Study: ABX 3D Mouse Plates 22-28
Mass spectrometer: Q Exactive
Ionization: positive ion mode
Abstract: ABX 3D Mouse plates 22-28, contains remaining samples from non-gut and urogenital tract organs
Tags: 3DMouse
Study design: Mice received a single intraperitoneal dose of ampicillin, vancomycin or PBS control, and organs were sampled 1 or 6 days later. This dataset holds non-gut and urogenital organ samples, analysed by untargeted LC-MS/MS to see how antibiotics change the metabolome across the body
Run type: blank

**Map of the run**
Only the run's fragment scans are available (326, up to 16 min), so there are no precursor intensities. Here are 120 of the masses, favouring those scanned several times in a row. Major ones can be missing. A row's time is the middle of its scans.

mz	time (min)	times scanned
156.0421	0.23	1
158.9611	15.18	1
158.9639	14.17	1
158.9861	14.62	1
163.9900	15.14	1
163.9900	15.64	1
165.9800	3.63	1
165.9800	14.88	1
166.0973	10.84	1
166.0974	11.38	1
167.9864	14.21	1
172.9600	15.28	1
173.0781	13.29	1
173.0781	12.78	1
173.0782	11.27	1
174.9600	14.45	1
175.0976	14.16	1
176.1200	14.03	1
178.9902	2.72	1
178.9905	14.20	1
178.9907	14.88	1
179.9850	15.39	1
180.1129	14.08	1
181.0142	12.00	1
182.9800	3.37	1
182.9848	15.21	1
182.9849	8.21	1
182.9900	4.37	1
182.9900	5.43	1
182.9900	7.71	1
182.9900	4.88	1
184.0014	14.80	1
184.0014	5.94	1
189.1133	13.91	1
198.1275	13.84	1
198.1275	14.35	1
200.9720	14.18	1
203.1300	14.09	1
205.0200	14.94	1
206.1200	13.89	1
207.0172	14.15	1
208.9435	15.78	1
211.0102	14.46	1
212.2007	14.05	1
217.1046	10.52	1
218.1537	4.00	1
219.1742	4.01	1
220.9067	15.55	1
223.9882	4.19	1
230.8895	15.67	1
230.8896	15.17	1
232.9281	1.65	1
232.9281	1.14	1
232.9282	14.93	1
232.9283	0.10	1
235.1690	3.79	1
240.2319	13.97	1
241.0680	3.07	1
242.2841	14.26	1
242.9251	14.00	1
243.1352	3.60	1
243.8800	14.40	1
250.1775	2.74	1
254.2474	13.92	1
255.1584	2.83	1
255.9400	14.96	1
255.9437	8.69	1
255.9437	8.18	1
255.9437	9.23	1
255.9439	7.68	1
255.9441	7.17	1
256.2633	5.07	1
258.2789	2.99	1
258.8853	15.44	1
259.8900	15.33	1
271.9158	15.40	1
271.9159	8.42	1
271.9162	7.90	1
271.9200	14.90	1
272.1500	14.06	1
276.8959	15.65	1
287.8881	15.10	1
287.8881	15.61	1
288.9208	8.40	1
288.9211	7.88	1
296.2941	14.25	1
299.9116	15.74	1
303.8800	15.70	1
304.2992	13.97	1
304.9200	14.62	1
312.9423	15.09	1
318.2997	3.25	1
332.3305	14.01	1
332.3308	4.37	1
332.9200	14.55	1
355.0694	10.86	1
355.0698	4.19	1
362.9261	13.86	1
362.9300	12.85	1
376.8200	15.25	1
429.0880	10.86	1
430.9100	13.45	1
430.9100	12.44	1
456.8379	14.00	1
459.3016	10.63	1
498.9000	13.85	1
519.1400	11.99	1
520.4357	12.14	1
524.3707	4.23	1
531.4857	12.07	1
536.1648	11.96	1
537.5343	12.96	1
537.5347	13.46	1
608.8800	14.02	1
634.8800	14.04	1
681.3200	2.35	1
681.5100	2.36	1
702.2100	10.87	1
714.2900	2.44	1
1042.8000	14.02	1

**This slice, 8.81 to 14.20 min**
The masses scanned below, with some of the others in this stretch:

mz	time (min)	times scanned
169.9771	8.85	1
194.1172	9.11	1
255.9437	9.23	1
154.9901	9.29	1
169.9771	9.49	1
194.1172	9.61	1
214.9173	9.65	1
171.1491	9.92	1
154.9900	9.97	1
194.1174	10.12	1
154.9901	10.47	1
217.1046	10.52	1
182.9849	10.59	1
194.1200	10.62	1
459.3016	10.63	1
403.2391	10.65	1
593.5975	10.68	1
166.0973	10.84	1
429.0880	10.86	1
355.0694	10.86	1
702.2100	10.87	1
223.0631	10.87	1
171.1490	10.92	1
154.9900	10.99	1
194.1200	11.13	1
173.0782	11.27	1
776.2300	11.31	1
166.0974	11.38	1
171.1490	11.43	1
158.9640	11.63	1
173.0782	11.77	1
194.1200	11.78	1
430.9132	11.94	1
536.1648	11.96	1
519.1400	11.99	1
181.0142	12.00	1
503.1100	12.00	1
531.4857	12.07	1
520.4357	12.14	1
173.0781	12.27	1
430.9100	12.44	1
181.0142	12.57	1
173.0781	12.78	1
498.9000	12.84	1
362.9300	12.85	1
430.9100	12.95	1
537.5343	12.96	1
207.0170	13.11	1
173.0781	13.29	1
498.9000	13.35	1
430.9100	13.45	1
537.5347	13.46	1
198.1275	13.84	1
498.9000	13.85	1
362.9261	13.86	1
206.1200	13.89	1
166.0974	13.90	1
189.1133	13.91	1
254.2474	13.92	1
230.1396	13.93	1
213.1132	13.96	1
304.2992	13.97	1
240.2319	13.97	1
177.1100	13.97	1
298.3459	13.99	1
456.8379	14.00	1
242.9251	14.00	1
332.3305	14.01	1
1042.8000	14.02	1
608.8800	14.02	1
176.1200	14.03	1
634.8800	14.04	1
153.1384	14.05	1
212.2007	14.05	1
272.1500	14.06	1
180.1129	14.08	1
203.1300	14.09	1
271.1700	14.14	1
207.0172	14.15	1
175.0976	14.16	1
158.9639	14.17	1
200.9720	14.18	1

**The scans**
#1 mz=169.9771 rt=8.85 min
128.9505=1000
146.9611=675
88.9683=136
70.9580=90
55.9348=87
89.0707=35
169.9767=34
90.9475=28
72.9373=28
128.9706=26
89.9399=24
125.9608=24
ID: Reads as inorganic or metal-containing ion.

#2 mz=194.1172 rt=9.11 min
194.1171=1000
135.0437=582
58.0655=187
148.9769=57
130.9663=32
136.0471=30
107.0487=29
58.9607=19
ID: C11H16NO2+; most likely C11H16NO2 as [M]+. No structure assigned.
Structure candidates for C11H16NO2 [M]+, most likely first:
0.57 (4-carboxyphenyl)methyl-trimethylazanium, C[N+](C)(C)Cc1ccc(C(=O)O)cc1
0.06 (3-carboxyphenyl)methyl-trimethylazanium, C[N+](C)(C)Cc1cccc(C(=O)O)c1
0.37 not listed
Annotated peaks:
58.0655 C3H8N+
107.0487 C7H7O+
135.0437 C8H7O2+
194.1171 C11H16NO2+ precursor

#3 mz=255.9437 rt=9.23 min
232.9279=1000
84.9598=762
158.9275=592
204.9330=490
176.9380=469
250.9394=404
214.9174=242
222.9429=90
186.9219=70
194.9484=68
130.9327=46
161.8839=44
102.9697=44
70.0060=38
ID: Reads as inorganic or metal-containing ion.

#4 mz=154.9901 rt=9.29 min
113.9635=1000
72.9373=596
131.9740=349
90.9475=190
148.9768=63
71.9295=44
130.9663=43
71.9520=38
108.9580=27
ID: Reads as inorganic or metal-containing ion.

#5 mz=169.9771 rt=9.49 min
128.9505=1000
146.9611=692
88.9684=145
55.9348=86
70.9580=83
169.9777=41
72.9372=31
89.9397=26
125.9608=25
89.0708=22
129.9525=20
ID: Reads as inorganic or metal-containing ion.

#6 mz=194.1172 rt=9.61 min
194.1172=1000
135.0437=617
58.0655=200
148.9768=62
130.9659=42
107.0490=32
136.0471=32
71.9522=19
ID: C11H16NO2+; most likely C11H16NO2 as [M]+. No structure assigned.
Structure candidates for C11H16NO2 [M]+, most likely first:
0.57 (4-carboxyphenyl)methyl-trimethylazanium, C[N+](C)(C)Cc1ccc(C(=O)O)cc1
0.06 (3-carboxyphenyl)methyl-trimethylazanium, C[N+](C)(C)Cc1cccc(C(=O)O)c1
0.37 not listed
Annotated peaks:
58.0655 C3H8N+
107.0490 C7H7O+
135.0437 C8H7O2+
194.1172 C11H16NO2+ precursor

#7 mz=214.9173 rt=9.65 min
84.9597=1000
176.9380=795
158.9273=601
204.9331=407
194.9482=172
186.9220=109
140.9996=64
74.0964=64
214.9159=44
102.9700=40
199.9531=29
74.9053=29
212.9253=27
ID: Reads as inorganic or metal-containing ion.

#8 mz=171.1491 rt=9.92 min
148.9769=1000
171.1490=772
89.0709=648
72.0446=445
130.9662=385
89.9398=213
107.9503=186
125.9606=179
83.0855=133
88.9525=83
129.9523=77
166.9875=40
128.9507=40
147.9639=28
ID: Tentative composition C9H19N2O+.

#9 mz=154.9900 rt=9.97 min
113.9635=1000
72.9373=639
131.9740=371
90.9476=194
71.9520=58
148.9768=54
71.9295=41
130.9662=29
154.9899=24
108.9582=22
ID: Reads as inorganic or metal-containing ion.

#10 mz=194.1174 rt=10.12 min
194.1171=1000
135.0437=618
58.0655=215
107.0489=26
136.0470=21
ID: C11H16NO2+; most likely C11H16NO2 as [M]+. No structure assigned.
Structure candidates for C11H16NO2 [M]+, most likely first:
0.57 (4-carboxyphenyl)methyl-trimethylazanium, C[N+](C)(C)Cc1ccc(C(=O)O)cc1
0.06 (3-carboxyphenyl)methyl-trimethylazanium, C[N+](C)(C)Cc1cccc(C(=O)O)c1
0.37 not listed
Annotated peaks:
58.0655 C3H8N+
107.0489 C7H7O+
135.0437 C8H7O2+
194.1171 C11H16NO2+ precursor

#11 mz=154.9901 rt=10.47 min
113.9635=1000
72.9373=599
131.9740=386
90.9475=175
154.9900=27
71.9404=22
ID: Reads as inorganic or metal-containing ion.

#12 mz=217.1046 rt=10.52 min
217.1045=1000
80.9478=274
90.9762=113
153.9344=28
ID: Reads as inorganic or metal-containing ion.

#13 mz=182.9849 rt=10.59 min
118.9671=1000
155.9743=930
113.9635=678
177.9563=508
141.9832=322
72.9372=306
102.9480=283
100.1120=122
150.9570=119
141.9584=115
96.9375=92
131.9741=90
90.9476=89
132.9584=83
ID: Reads as inorganic or metal-containing ion.

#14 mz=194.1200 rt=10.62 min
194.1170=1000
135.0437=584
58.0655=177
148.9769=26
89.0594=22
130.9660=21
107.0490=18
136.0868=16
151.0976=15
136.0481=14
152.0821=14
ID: C11H16NO2+; most likely C11H15NO2 as [M+H]+. No structure assigned.
Structure candidates for C11H15NO2 [M+H]+, most likely first:
0.25 Butyl 4-aminobenzoate, CCCCOC(=O)c1ccc(N)cc1
0.04 pentyl pyridine-4-carboxylate, CCCCCOC(=O)c1ccncc1
0.71 not listed
Annotated peaks:
58.0655 C3H8N+
135.0437 C8H7O2+
194.1170 C11H16NO2+ precursor

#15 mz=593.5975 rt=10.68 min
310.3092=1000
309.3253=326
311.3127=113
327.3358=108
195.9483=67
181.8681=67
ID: Tentatively CCCCCCCCCCCCCCCCCC(=O)NCCNC(=O)CCCCCCCCCCCCCCCCC or a related isomer (C38H76N2O2, [M+H]+). Likely class: Fatty Acyls.
Structure candidates for C38H76N2O2 [M+H]+, most likely first:
0.44 CCCCCCCCCCCCCCCCCC(=O)NCCNC(=O)CCCCCCCCCCCCCCCCC
0.56 not listed
Annotated peaks:
309.3253 C20H41N2+
310.3092 C20H40NO+
327.3358 C20H43N2O+

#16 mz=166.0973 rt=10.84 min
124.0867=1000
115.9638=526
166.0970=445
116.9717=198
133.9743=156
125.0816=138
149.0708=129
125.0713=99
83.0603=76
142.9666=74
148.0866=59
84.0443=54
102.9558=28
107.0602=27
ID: C8H12N3O+; most likely C8H11N3O as [M+H]+. No structure assigned. A better scan would help confirm this.
Structure candidates for C8H11N3O [M+H]+, most likely first:
0.06 1-(4,6-dimethyl-1,3,5-triazin-2-yl)propan-2-one, CC(=O)Cc1nc(C)nc(C)n1
0.04 N-(4,6-dimethylpyrimidin-2-yl)acetamide, CC(=O)Nc1nc(C)cc(C)n1
0.90 not listed
Annotated peaks:
83.0603 C4H7N2+
84.0443 C4H6NO+
124.0867 C6H10N3+
125.0713 C6H9N2O+
148.0866 C8H10N3+
149.0708 C8H9N2O+
166.0970 C8H12N3O+ precursor

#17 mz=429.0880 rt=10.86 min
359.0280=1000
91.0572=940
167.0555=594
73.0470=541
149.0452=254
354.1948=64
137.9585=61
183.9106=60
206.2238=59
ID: Reads as siloxane background ion.

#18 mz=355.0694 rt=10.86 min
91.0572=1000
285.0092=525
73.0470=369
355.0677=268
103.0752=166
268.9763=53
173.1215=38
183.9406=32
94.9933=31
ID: Reads as siloxane background ion.

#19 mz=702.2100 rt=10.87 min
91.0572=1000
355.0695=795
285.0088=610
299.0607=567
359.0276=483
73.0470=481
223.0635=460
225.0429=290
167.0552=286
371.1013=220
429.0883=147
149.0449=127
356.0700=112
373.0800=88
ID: Reads as siloxane background ion.

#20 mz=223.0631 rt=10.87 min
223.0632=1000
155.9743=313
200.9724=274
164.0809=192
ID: Reads as inorganic or metal-containing ion. A better scan would help confirm this.

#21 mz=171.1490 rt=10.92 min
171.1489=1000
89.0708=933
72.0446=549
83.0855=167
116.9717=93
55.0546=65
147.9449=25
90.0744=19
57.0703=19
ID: C9H19N2O+; most likely C9H18N2O as [M+H]+. No structure assigned.
Structure candidates for C9H18N2O [M+H]+, most likely first:
0.15 3-Cyclohexyl-1,1-dimethylurea, CN(C)C(=O)NC1CCCCC1
0.85 not listed
Annotated peaks:
55.0546 C4H7+
72.0446 C3H6NO+
83.0855 C6H11+
89.0708 C3H9N2O+
171.1489 C9H19N2O+ precursor

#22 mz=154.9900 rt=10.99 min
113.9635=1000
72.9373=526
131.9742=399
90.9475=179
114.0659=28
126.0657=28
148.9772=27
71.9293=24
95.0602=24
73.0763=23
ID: Reads as inorganic or metal-containing ion.

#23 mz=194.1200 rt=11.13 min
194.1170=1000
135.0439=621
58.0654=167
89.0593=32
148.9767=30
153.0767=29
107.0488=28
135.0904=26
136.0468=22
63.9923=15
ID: C11H16NO2+; most likely C11H15NO2 as [M+H]+. No structure assigned.
Structure candidates for C11H15NO2 [M+H]+, most likely first:
0.25 Butyl 4-aminobenzoate, CCCCOC(=O)c1ccc(N)cc1
0.04 pentyl pyridine-4-carboxylate, CCCCCOC(=O)c1ccncc1
0.71 not listed
Annotated peaks:
58.0654 C3H8N+
107.0488 C7H7O+
135.0439 C8H7O2+
194.1170 C11H16NO2+ precursor

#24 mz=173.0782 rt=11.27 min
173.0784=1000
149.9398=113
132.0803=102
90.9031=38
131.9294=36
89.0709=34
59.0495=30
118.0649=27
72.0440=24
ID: Reads as inorganic or metal-containing ion.

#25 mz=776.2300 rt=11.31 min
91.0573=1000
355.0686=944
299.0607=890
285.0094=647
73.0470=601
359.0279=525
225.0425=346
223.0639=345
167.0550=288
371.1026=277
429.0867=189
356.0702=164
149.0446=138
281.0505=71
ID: Reads as siloxane background ion.

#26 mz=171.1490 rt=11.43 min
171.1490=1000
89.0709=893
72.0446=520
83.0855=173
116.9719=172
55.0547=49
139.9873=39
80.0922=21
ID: C9H19N2O+; most likely C9H18N2O as [M+H]+. No structure assigned.
Structure candidates for C9H18N2O [M+H]+, most likely first:
0.15 3-Cyclohexyl-1,1-dimethylurea, CN(C)C(=O)NC1CCCCC1
0.85 not listed
Annotated peaks:
55.0547 C4H7+
72.0446 C3H6NO+
83.0855 C6H11+
89.0709 C3H9N2O+
171.1490 C9H19N2O+ precursor

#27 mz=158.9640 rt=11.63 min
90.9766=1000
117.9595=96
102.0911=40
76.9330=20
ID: Reads as salt cluster ion.

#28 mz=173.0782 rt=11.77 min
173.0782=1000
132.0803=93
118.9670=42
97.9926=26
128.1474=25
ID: Reads as inorganic or metal-containing ion. A better scan would help confirm this.

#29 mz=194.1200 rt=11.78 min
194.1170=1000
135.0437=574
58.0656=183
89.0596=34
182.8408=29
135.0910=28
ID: No confident match or formula.

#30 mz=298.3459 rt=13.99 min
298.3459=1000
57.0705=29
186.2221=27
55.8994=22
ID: Ion formula C20H44N+; adduct and structure open.
Annotated peaks:
57.0705 C4H9+
186.2221 C12H28N+
298.3459 C20H44N+ precursor

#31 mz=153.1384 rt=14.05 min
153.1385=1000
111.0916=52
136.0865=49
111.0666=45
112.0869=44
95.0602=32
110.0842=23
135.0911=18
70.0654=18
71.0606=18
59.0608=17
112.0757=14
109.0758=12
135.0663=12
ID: Ion formula C9H17N2+; adduct and structure open.
Annotated peaks:
59.0608 C2H7N2+
70.0654 C4H8N+
71.0606 C3H7N2+
95.0602 C5H7N2+
109.0758 C6H9N2+
111.0916 C6H11N2+
153.1385 C9H17N2+ precursor

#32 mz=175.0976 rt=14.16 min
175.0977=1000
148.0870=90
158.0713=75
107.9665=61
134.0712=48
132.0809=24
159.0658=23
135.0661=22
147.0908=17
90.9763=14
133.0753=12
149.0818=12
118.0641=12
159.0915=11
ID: Ion formula C9H11N4+; adduct and structure open.
Annotated peaks:
118.0641 C8H8N+
133.0753 C8H9N2+
134.0712 C7H8N3+
135.0661 C6H7N4+
148.0870 C8H10N3+
149.0818 C7H9N4+
158.0713 C9H8N3+
159.0658 C8H7N4+
175.0977 C9H11N4+ precursor

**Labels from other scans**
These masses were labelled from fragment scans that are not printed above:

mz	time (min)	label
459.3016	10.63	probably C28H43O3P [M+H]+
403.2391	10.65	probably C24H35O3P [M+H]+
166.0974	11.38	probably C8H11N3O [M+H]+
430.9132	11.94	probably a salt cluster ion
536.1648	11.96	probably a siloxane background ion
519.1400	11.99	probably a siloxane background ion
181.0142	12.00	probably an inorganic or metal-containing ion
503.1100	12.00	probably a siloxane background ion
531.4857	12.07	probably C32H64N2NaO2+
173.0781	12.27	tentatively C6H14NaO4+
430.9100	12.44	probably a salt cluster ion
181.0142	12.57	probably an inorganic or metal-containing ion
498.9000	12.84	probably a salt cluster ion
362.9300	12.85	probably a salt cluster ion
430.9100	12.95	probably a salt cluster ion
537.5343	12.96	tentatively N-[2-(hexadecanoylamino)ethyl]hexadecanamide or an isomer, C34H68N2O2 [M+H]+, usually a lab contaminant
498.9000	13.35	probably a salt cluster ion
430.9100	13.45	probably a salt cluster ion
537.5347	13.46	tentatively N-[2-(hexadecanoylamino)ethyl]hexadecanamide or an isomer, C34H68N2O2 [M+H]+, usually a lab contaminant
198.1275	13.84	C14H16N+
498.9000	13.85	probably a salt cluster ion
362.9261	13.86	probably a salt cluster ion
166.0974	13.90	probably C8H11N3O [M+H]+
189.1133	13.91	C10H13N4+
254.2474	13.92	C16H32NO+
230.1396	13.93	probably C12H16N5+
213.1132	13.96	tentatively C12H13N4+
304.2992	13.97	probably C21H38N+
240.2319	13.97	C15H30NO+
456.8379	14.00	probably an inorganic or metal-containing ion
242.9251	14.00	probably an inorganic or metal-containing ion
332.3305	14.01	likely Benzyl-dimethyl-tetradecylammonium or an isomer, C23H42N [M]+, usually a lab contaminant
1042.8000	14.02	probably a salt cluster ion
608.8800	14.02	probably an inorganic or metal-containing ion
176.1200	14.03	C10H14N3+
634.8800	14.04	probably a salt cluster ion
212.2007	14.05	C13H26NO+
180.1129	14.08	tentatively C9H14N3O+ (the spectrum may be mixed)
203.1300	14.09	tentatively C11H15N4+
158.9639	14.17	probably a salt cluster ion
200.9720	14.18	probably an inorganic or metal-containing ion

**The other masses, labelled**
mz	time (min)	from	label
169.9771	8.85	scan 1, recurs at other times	probably an inorganic or metal-containing ion (perhaps background, or a peak's tail)
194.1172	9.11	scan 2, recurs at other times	probably C11H16NO2 [M]+ (perhaps background, or a peak's tail)
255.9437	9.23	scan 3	probably an inorganic or metal-containing ion
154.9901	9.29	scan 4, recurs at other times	probably an inorganic or metal-containing ion (perhaps background, or a peak's tail)
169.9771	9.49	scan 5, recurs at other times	probably an inorganic or metal-containing ion (perhaps background, or a peak's tail)
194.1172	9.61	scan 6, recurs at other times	probably C11H16NO2 [M]+ (perhaps background, or a peak's tail)
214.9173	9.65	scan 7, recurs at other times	probably an inorganic or metal-containing ion (perhaps background, or a peak's tail)
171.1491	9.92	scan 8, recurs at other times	tentatively C9H19N2O+ (perhaps background, or a peak's tail)
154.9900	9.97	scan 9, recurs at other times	probably an inorganic or metal-containing ion (perhaps background, or a peak's tail)
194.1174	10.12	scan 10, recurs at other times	probably C11H16NO2 [M]+ (perhaps background, or a peak's tail)
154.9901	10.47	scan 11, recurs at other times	probably an inorganic or metal-containing ion (perhaps background, or a peak's tail)
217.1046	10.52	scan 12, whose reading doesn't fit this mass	unknown
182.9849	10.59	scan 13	probably an inorganic or metal-containing ion
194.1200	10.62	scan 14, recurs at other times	probably C11H15NO2 [M+H]+ (perhaps background, or a peak's tail)
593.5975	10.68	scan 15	tentatively CCCCCCCCCCCCCCCCCC(=O)NCCNC(=O)CCCCCCCCCCCCCCCCC or an isomer, C38H76N2O2 [M+H]+, usually a lab contaminant
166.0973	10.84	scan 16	probably C8H11N3O [M+H]+
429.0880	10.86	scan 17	probably a siloxane background ion
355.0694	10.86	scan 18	probably a siloxane background ion
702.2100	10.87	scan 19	probably a siloxane background ion
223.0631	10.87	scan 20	probably an inorganic or metal-containing ion
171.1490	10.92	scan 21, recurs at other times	probably C9H18N2O [M+H]+ (perhaps background, or a peak's tail)
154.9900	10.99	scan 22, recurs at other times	probably an inorganic or metal-containing ion (perhaps background, or a peak's tail)
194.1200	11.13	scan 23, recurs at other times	probably C11H15NO2 [M+H]+ (perhaps background, or a peak's tail)
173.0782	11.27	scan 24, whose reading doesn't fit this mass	unknown
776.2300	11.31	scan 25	probably a siloxane background ion
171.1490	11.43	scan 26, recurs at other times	probably C9H18N2O [M+H]+ (perhaps background, or a peak's tail)
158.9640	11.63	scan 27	probably a salt cluster ion
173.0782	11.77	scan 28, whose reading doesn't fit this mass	unknown
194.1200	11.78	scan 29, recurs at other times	unknown (perhaps background, or a peak's tail)
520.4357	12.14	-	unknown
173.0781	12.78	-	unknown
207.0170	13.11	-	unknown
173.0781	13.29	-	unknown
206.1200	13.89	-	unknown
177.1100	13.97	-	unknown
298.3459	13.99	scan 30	C20H44N+
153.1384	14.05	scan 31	C9H17N2+
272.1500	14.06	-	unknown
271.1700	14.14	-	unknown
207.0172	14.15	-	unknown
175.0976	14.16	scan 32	C9H11N4+